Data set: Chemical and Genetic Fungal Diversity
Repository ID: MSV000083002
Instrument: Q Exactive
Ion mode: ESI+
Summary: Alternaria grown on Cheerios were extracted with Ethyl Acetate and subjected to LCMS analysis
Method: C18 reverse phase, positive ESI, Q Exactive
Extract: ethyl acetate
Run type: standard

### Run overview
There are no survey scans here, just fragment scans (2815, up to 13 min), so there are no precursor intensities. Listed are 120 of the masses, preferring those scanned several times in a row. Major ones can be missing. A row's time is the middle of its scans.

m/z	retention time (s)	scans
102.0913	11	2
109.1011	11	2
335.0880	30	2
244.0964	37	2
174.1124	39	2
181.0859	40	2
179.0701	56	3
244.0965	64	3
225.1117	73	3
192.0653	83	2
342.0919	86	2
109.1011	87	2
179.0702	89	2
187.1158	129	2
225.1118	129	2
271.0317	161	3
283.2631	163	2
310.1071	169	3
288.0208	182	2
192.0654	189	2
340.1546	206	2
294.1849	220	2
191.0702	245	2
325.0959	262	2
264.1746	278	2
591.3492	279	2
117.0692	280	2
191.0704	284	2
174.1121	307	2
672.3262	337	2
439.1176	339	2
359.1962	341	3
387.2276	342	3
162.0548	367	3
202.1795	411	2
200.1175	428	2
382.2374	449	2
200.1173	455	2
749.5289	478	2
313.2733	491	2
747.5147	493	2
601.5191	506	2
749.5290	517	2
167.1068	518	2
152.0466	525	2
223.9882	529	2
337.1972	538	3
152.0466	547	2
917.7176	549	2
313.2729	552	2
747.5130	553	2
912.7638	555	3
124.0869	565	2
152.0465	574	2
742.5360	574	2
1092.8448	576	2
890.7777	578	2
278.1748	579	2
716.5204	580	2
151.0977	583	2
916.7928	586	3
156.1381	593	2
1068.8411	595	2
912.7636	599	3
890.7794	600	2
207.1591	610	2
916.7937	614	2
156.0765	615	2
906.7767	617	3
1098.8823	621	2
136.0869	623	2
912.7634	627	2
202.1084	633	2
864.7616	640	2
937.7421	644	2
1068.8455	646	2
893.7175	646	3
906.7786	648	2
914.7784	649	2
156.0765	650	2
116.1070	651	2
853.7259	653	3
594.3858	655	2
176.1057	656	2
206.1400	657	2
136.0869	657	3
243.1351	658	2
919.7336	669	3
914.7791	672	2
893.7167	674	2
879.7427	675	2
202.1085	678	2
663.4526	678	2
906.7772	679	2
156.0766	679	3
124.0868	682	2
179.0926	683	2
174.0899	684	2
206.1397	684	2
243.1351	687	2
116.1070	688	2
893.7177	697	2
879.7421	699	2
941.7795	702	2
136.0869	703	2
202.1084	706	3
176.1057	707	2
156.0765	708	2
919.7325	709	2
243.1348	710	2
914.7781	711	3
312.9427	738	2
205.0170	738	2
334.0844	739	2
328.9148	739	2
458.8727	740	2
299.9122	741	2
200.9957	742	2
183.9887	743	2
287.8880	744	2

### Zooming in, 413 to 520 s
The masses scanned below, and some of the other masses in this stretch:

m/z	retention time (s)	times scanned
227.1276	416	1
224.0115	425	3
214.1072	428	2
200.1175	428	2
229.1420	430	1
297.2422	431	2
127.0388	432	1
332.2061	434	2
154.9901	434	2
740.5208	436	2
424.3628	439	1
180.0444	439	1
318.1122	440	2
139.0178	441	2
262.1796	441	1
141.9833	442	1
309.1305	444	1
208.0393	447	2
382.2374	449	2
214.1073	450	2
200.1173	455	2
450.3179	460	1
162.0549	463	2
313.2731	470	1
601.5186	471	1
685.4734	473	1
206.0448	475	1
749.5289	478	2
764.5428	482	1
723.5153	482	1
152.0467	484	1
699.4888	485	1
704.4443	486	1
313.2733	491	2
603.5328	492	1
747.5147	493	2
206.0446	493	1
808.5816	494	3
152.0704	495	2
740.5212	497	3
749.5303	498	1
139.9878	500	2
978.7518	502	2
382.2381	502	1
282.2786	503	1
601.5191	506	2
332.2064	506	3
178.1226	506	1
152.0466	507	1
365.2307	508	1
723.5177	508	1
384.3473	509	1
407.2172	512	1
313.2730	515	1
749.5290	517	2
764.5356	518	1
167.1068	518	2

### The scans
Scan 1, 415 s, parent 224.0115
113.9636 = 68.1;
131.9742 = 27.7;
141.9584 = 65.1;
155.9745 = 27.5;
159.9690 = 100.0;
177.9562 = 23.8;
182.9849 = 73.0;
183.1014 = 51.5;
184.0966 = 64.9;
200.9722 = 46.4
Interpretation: Likely iron adduct ion: FeC7H10N3O2+. Confidence 0.90.

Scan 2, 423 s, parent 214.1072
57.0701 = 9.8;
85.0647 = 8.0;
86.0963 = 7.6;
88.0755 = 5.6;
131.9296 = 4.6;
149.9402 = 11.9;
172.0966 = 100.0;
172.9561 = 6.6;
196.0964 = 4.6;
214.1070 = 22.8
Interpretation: Likely formula C10H15NO4 ([M+H]+, ion C10H16NO4+). Confidence 0.86.
Peak assignments:
- 57.0701 = C4H9+ (C6H7NO4 lost)
- 85.0647 = C5H9O+ (C5H7NO3 lost)
- 86.0963 = C5H12N+ (C5H4O4 lost)
- 88.0755 = C4H10NO+ (C6H6O3 lost)
- 172.0966 = C8H14NO3+ (C2H2O lost)
- 196.0964 = C10H14NO3+ (H2O lost)
- 214.1070 = C10H16NO4+ precursor

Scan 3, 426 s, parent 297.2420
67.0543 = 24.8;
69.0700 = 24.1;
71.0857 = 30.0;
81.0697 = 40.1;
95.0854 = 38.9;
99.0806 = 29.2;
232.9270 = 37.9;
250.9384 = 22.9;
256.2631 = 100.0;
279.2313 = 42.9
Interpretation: Ion formula C18H33O3+; adduct and structure open. Confidence 1.00.
Peak assignments:
- 67.0543 = C5H7+
- 69.0700 = C5H9+
- 71.0857 = C5H11+
- 81.0697 = C6H9+
- 95.0854 = C7H11+
- 99.0806 = C6H11O+ (C12H22O2 lost)
- 279.2313 = C18H31O2+ (H2O lost)

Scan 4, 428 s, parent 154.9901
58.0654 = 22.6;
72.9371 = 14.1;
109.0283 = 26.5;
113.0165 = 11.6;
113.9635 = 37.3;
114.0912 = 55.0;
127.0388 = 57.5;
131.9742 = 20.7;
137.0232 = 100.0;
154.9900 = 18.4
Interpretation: Likely iron adduct ion: FeC4H7N2O+. This scan alone may not settle the call. Confidence 0.91.

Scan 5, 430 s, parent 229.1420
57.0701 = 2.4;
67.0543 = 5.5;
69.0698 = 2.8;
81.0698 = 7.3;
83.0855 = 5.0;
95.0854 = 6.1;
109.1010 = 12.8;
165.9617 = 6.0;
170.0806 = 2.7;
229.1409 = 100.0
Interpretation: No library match. Formula: undetermined. Neutral losses: C6H10O4 to 83.0855. Small ions: 109.1010 C8H13+, 95.0854 C7H11+, 83.0855 C6H11+, 81.0698 C6H9+, 69.0698 C5H9+, 67.0543 C5H7+, 57.0701 C4H9+.

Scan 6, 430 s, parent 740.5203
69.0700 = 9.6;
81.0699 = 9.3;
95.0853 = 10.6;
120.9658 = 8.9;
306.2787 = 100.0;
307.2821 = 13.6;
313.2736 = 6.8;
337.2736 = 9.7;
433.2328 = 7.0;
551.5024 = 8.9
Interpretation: Tentatively LNAPE 18:2/N-18:2, CCCCCC=CCC=CCCCCCCCC(=O)NCCOP(=O)(O)OCC(O)COC(=O)CCCCCCCC=CCC=CCCCCC or a related isomer (C41H74NO8P, [M+H]+). Confidence 0.60.
Peak assignments:
- 69.0700 = C5H9+
- 81.0699 = C6H9+
- 95.0853 = C7H11+
- 306.2787 = C20H36NO+
- 313.2736 = C19H37O3+
- 337.2736 = C21H37O3+
- 551.5024 = C35H67O4+ (C6H8NO4P lost)

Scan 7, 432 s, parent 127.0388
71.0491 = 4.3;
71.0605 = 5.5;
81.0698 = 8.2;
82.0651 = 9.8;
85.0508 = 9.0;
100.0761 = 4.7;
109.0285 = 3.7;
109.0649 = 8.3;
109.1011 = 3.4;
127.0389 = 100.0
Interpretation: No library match. Formula: undetermined. Neutral losses: H2O to 109.0285. Small ions: 109.0285 C6H5O2+, 71.0491 C4H7O+.

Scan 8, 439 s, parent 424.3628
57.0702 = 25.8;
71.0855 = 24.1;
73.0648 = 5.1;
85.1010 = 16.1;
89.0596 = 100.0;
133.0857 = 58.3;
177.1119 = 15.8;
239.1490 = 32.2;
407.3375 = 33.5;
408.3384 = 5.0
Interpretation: Likely Laureth-5, CCCCCCCCCCCCOCCOCCOCCOCCOCCO or a close isomer (C22H46O6, [M+NH4]+). Confidence 0.73.
Peak assignments:
- 57.0702 = C4H9+
- 71.0855 = C5H11+
- 73.0648 = C4H9O+
- 85.1010 = C6H13+
- 239.1490 = C10H23O6+ (C12H27N lost)
- 407.3375 = C22H47O6+ (NH3 lost)
Structure candidates for C22H46O6 [M+NH4]+, most likely first:
- Laureth-5, CCCCCCCCCCCCOCCOCCOCCOCCOCCO, p=0.46
- CCCCCCCCCCC(C)OCCOCCOCCOCCOCCO, p=0.17
- CCCCCCCCCC(CC)OCCOCCOCCOCCOCCO, p=0.09
- CCCCCCCC(CCCC)OCCOCCOCCOCCOCCO, p=0.04
- not listed, p=0.24

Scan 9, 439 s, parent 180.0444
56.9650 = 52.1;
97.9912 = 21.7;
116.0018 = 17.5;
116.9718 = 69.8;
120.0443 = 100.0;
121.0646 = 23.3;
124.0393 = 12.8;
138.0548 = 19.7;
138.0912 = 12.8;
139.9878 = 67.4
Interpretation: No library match. Formula: undetermined.

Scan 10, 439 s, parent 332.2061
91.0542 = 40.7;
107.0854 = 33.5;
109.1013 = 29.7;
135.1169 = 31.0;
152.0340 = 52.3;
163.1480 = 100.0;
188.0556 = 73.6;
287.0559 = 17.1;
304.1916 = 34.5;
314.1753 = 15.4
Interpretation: Best ion formula, uncertain: C16H30NO6+. The call may need more than this one scan. Confidence 0.72.
Peak assignments:
- 91.0542 = C7H7+
- 107.0854 = C8H11+
- 109.1013 = C8H13+
- 135.1169 = C10H15+ (C6H15NO6 lost)
- 152.0340 = C7H6NO3+
- 163.1480 = C12H19+ (C4H11NO6 lost)
- 188.0556 = C7H10NO5+ (C9H20O lost)

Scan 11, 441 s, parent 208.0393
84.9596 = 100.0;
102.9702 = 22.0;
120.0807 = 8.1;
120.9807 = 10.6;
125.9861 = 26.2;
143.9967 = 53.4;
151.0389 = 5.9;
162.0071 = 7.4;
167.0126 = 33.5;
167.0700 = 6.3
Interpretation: Likely calcium adduct ion: CaC7H10N3O2+. This scan alone may not settle the call. Confidence 0.79.

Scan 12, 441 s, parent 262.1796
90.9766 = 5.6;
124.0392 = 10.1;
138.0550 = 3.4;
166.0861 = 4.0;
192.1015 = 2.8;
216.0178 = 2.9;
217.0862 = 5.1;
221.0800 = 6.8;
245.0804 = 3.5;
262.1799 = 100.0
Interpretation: Likely formula C16H23NO2 ([M+H]+, ion C16H24NO2+). This scan alone may not settle the call. Confidence 0.84.
Peak assignments:
- 124.0392 = C6H6NO2+ (C10H18 lost)
- 138.0550 = C7H8NO2+ (C9H16 lost)
- 166.0861 = C9H12NO2+ (C7H12 lost)
- 192.1015 = C11H14NO2+ (C5H10 lost)
- 262.1799 = C16H24NO2+ precursor
Structure candidates for C16H23NO2 [M+H]+, most likely first:
- deoxy-PF1140, CC1CC(C)C2c3c(ccnc3O)OC(C)C2(C)C1, p=0.07
- C=CC1(C)CC(C)CC(C)C1c1c(O)cc[nH]c1=O, p=0.06
- CCC1CC(CC)C2C3CC(c4c(O)[nH]c(O)c43)C12, p=0.03
- not listed, p=0.84

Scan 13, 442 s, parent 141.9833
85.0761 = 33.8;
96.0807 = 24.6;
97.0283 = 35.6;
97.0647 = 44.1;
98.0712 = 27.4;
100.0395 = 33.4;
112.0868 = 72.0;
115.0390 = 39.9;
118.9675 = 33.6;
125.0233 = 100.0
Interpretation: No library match. Formula: undetermined.

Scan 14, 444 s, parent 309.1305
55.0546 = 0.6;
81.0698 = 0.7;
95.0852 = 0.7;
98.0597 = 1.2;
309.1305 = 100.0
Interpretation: Best ion formula, uncertain: C14H22NaO6+. This scan alone may not settle the call. Confidence 0.71.
Peak assignments:
- 55.0546 = C4H7+
- 81.0698 = C6H9+
- 95.0852 = C7H11+
- 309.1305 = C14H22NaO6+ precursor

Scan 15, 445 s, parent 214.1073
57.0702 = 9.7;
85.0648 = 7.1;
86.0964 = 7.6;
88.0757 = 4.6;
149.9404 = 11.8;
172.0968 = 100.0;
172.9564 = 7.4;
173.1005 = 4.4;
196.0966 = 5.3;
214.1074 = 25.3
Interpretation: Likely formula C10H15NO4 ([M+H]+, ion C10H16NO4+). Confidence 0.71.
Peak assignments:
- 57.0702 = C4H9+ (C6H7NO4 lost)
- 85.0648 = C5H9O+ (C5H7NO3 lost)
- 86.0964 = C5H12N+ (C5H4O4 lost)
- 88.0757 = C4H10NO+ (C6H6O3 lost)
- 172.0968 = C8H14NO3+ (C2H2O lost)
- 196.0966 = C10H14NO3+ (H2O lost)
- 214.1074 = C10H16NO4+ precursor

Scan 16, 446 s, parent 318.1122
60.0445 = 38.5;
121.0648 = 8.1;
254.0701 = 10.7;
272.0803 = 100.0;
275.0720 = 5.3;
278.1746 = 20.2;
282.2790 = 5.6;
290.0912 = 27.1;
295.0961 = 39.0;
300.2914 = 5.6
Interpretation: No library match. Formula: undetermined. Small ions: 121.0648 C8H9O+, 60.0445 C2H6NO+.

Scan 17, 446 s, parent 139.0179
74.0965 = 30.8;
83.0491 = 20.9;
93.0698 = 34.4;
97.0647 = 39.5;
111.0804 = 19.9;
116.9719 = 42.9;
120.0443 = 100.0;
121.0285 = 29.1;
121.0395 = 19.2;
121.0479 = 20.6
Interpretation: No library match. Formula: undetermined.

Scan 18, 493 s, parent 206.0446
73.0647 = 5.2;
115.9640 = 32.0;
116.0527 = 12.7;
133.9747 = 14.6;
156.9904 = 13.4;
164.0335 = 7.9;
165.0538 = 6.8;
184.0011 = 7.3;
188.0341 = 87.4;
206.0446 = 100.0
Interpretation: Best ion formula, uncertain: C10H8NO4+. Confidence 0.81.
Peak assignments:
- 164.0335 = C8H6NO3+ (C2H2O lost)
- 188.0341 = C10H6NO3+ (H2O lost)
- 206.0446 = C10H8NO4+ precursor

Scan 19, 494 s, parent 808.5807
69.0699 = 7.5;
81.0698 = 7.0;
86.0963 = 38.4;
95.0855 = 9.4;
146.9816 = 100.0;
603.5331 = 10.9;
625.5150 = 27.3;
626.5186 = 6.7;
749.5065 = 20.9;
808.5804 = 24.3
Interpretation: Likely formula C44H84NO8P ([M+Na]+, ion C44H84NNaO8P+). Confidence 0.82.
Peak assignments:
- 69.0699 = C5H9+
- 81.0698 = C6H9+
- 86.0963 = C5H12N+
- 95.0855 = C7H11+
- 146.9816 = C2H5NaO4P+
- 749.5065 = C41H75NaO8P+ (C3H9N lost)
- 808.5804 = C44H84NNaO8P+ precursor

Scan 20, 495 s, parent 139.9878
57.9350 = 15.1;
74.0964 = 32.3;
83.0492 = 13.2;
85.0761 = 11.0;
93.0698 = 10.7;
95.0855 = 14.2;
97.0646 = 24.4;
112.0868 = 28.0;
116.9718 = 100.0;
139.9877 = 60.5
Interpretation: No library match. Formula: undetermined.

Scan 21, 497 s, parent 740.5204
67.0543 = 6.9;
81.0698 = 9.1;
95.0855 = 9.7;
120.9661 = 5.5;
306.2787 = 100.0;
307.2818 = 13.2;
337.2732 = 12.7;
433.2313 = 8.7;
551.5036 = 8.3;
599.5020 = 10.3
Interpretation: Tentatively LNAPE 18:2/N-18:2, CCCCCC=CCC=CCCCCCCCC(=O)NCCOP(=O)(O)OCC(O)COC(=O)CCCCCCCC=CCC=CCCCCC or a related isomer (C41H74NO8P, [M+H]+). Confidence 0.61.
Peak assignments:
- 67.0543 = C5H7+
- 81.0698 = C6H9+
- 95.0855 = C7H11+
- 306.2787 = C20H36NO+
- 337.2732 = C21H37O3+
- 551.5036 = C35H67O4+ (C6H8NO4P lost)
- 599.5020 = C39H67O4+ (C2H8NO4P lost)

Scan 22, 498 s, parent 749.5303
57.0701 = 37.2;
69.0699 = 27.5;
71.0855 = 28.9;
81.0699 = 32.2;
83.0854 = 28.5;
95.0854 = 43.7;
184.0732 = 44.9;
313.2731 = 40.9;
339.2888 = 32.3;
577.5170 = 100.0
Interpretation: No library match. Formula: undetermined. Small ions: 95.0854 C7H11+, 83.0854 C6H11+, 81.0699 C6H9+, 71.0855 C5H11+, 69.0699 C5H9+, 57.0701 C4H9+.

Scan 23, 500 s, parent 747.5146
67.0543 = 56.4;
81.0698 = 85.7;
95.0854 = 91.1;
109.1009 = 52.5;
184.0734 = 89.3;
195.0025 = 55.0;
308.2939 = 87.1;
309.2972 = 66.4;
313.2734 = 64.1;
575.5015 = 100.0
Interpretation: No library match. Formula: undetermined. Small ions: 109.1009 C8H13+, 95.0854 C7H11+, 81.0698 C6H9+, 67.0543 C5H7+.

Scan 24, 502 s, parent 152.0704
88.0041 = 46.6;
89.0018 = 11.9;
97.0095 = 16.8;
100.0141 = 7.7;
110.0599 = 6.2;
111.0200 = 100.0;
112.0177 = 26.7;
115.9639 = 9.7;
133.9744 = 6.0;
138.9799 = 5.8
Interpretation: Best ion formula, uncertain: C8H10NO2+. Some main peaks are unassigned, so the spectrum may be mixed.

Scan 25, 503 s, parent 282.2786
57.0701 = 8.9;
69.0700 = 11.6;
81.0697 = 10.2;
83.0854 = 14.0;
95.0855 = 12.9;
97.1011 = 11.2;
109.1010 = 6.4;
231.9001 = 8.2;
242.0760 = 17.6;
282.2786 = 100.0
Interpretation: Ion formula C18H36NO+; adduct and structure open. Confidence 0.99.
Peak assignments:
- 57.0701 = C4H9+
- 69.0700 = C5H9+
- 81.0697 = C6H9+
- 83.0854 = C6H11+ (C12H25NO lost)
- 95.0855 = C7H11+ (C11H25NO lost)
- 97.1011 = C7H13+ (C11H23NO lost)
- 109.1010 = C8H13+ (C10H23NO lost)
- 282.2786 = C18H36NO+ precursor

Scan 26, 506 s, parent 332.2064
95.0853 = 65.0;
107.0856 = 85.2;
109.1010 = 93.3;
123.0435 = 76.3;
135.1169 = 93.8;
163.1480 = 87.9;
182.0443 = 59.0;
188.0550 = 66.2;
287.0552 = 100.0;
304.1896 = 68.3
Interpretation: Best ion formula, uncertain: C16H30NO6+. The call may need more than this one scan. Confidence 0.50.
Peak assignments:
- 95.0853 = C7H11+
- 107.0856 = C8H11+
- 109.1010 = C8H13+
- 123.0435 = C7H7O2+
- 135.1169 = C10H15+ (C6H15NO6 lost)
- 163.1480 = C12H19+ (C4H11NO6 lost)
- 182.0443 = C8H8NO4+
- 188.0550 = C7H10NO5+ (C9H20O lost)

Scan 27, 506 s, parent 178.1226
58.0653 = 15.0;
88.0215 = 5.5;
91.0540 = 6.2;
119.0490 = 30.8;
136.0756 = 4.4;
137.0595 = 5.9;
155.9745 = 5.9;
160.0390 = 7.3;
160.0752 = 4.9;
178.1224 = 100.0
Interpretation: Likely formula C11H15NO ([M+H]+, ion C11H16NO+). Confidence 0.85.
Peak assignments:
- 58.0653 = C3H8N+ (C8H8O lost)
- 91.0540 = C7H7+ (C4H9NO lost)
- 119.0490 = C8H7O+ (C3H9N lost)
- 136.0756 = C8H10NO+ (C3H6 lost)
- 178.1224 = C11H16NO+ precursor

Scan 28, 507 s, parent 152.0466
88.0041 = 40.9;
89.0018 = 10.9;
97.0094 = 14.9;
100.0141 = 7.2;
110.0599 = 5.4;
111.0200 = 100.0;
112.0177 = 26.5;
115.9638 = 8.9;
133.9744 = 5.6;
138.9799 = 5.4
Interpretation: Best ion formula, uncertain: C6H11KNO+. Another ion of the same compound would help confirm this. Confidence 0.64.
Peak assignments:
- 111.0200 = C4H8KO+ (C2H3N lost)

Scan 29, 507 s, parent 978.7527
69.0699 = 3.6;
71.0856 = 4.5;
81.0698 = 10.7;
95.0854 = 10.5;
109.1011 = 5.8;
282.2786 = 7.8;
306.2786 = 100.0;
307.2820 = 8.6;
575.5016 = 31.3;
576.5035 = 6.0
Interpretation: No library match. Formula: undetermined. Small ions: 109.1011 C8H13+, 95.0854 C7H11+, 81.0698 C6H9+.

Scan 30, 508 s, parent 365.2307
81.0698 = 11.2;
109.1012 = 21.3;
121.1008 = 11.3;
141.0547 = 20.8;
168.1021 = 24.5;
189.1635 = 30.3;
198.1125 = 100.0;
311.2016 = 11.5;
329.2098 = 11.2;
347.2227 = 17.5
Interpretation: Likely formula C21H32O5 ([M+H]+, ion C21H33O5+).

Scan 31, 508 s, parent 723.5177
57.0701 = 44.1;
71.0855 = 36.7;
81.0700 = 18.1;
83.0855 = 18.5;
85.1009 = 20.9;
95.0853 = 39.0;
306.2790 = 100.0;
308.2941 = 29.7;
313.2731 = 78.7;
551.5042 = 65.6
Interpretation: Best ion formula, uncertain: C38H76O10P+. Confidence 0.78.
Peak assignments:
- 57.0701 = C4H9+
- 71.0855 = C5H11+
- 81.0700 = C6H9+
- 83.0855 = C6H11+
- 85.1009 = C6H13+
- 95.0853 = C7H11+
- 313.2731 = C19H37O3+
- 551.5042 = C35H67O4+ (C3H9O6P lost)

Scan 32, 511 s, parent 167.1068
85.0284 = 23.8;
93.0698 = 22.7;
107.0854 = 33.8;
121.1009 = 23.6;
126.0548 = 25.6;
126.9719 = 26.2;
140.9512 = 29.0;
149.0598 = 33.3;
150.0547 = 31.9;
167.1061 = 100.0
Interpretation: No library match. Formula: undetermined. Neutral losses: CH2O2 to 121.1009, C2H4O2 to 107.0854. Small ions: 121.1009 C9H13+, 107.0854 C8H11+, 93.0698 C7H9+, 85.0284 C4H5O2+.

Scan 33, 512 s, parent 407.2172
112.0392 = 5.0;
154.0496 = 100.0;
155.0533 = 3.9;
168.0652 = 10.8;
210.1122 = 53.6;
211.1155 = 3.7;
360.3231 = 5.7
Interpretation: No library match. Formula candidates: C21H31N2O6+ 0.55. Assuming C21H31N2O6+: assigned product ions: 210.1122 C11H16NO3+, 168.0652 C8H10NO3+, 154.0496 C7H8NO3+, 112.0392 C5H6NO2+.

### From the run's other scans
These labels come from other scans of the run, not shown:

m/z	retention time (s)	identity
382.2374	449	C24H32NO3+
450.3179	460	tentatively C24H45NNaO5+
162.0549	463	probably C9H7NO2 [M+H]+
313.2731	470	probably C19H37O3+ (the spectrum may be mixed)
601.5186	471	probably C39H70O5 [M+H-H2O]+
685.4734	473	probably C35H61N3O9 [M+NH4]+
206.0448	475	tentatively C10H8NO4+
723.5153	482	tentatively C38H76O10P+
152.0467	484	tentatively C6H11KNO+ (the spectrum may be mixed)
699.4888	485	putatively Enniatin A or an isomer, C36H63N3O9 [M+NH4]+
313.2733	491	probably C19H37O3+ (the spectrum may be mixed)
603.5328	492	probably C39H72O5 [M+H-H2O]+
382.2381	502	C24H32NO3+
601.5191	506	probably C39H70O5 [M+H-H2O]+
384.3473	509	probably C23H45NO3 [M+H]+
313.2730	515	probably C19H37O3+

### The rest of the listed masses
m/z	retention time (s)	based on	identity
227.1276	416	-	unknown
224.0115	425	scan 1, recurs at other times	probably an iron adduct ion (perhaps background, or a peak's tail)
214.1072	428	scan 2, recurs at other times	probably C10H15NO4 [M+H]+ (perhaps background, or a peak's tail)
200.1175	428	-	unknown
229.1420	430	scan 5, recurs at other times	unknown (perhaps background, or a peak's tail)
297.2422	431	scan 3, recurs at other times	C18H33O3+ (perhaps background, or a peak's tail)
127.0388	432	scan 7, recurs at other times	unknown (perhaps background, or a peak's tail)
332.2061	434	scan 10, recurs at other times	tentatively C16H30NO6+ (perhaps background, or a peak's tail)
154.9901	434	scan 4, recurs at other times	probably an iron adduct ion (perhaps background, or a peak's tail)
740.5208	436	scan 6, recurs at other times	tentatively LNAPE 18:2/N-18:2 or an isomer, C41H74NO8P [M+H]+ (perhaps background, or a peak's tail)
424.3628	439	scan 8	likely Laureth-5 or an isomer, C22H46O6 [M+NH4]+, usually a lab contaminant
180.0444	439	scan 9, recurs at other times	unknown (perhaps background, or a peak's tail)
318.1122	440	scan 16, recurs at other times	unknown (perhaps background, or a peak's tail)
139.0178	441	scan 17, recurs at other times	unknown (perhaps background, or a peak's tail)
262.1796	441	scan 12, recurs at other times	probably C16H23NO2 [M+H]+ (perhaps background, or a peak's tail)
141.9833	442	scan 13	unknown
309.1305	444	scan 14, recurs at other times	tentatively C14H22NaO6+ (perhaps background, or a peak's tail)
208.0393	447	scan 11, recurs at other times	probably a calcium adduct ion (perhaps background, or a peak's tail)
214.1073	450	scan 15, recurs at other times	probably C10H15NO4 [M+H]+ (perhaps background, or a peak's tail)
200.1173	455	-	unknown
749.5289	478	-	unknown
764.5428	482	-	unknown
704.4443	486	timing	probably [M+Na]+ of the molecule that gives 699.4888 (putatively Enniatin A or an isomer)
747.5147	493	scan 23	unknown
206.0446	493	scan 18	tentatively C10H8NO4+
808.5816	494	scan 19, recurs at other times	probably C44H84NO8P [M+Na]+ (perhaps background, or a peak's tail)
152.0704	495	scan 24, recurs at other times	tentatively C8H10NO2+ (the spectrum may be mixed) (perhaps background, or a peak's tail)
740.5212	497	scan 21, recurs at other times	tentatively LNAPE 18:2/N-18:2 or an isomer, C41H74NO8P [M+H]+ (perhaps background, or a peak's tail)
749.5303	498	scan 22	unknown
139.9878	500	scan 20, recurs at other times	unknown (perhaps background, or a peak's tail)
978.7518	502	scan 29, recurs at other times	unknown (perhaps background, or a peak's tail)
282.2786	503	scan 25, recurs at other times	C18H36NO+ (perhaps background, or a peak's tail)
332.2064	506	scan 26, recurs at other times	tentatively C16H30NO6+ (perhaps background, or a peak's tail)
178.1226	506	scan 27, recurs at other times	probably C11H15NO [M+H]+ (perhaps background, or a peak's tail)
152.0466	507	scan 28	tentatively C6H11KNO+
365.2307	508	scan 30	probably C21H32O5 [M+H]+
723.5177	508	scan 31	tentatively C38H76O10P+
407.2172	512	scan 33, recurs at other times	unknown (perhaps background, or a peak's tail)
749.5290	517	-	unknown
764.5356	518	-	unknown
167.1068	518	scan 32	unknown

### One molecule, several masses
- At 485 s, 2 masses probably come from one molecule, putatively Enniatin A or an isomer (C36H63N3O9): 699.4888 [M+NH4]+ and 704.4443 [M+Na]+.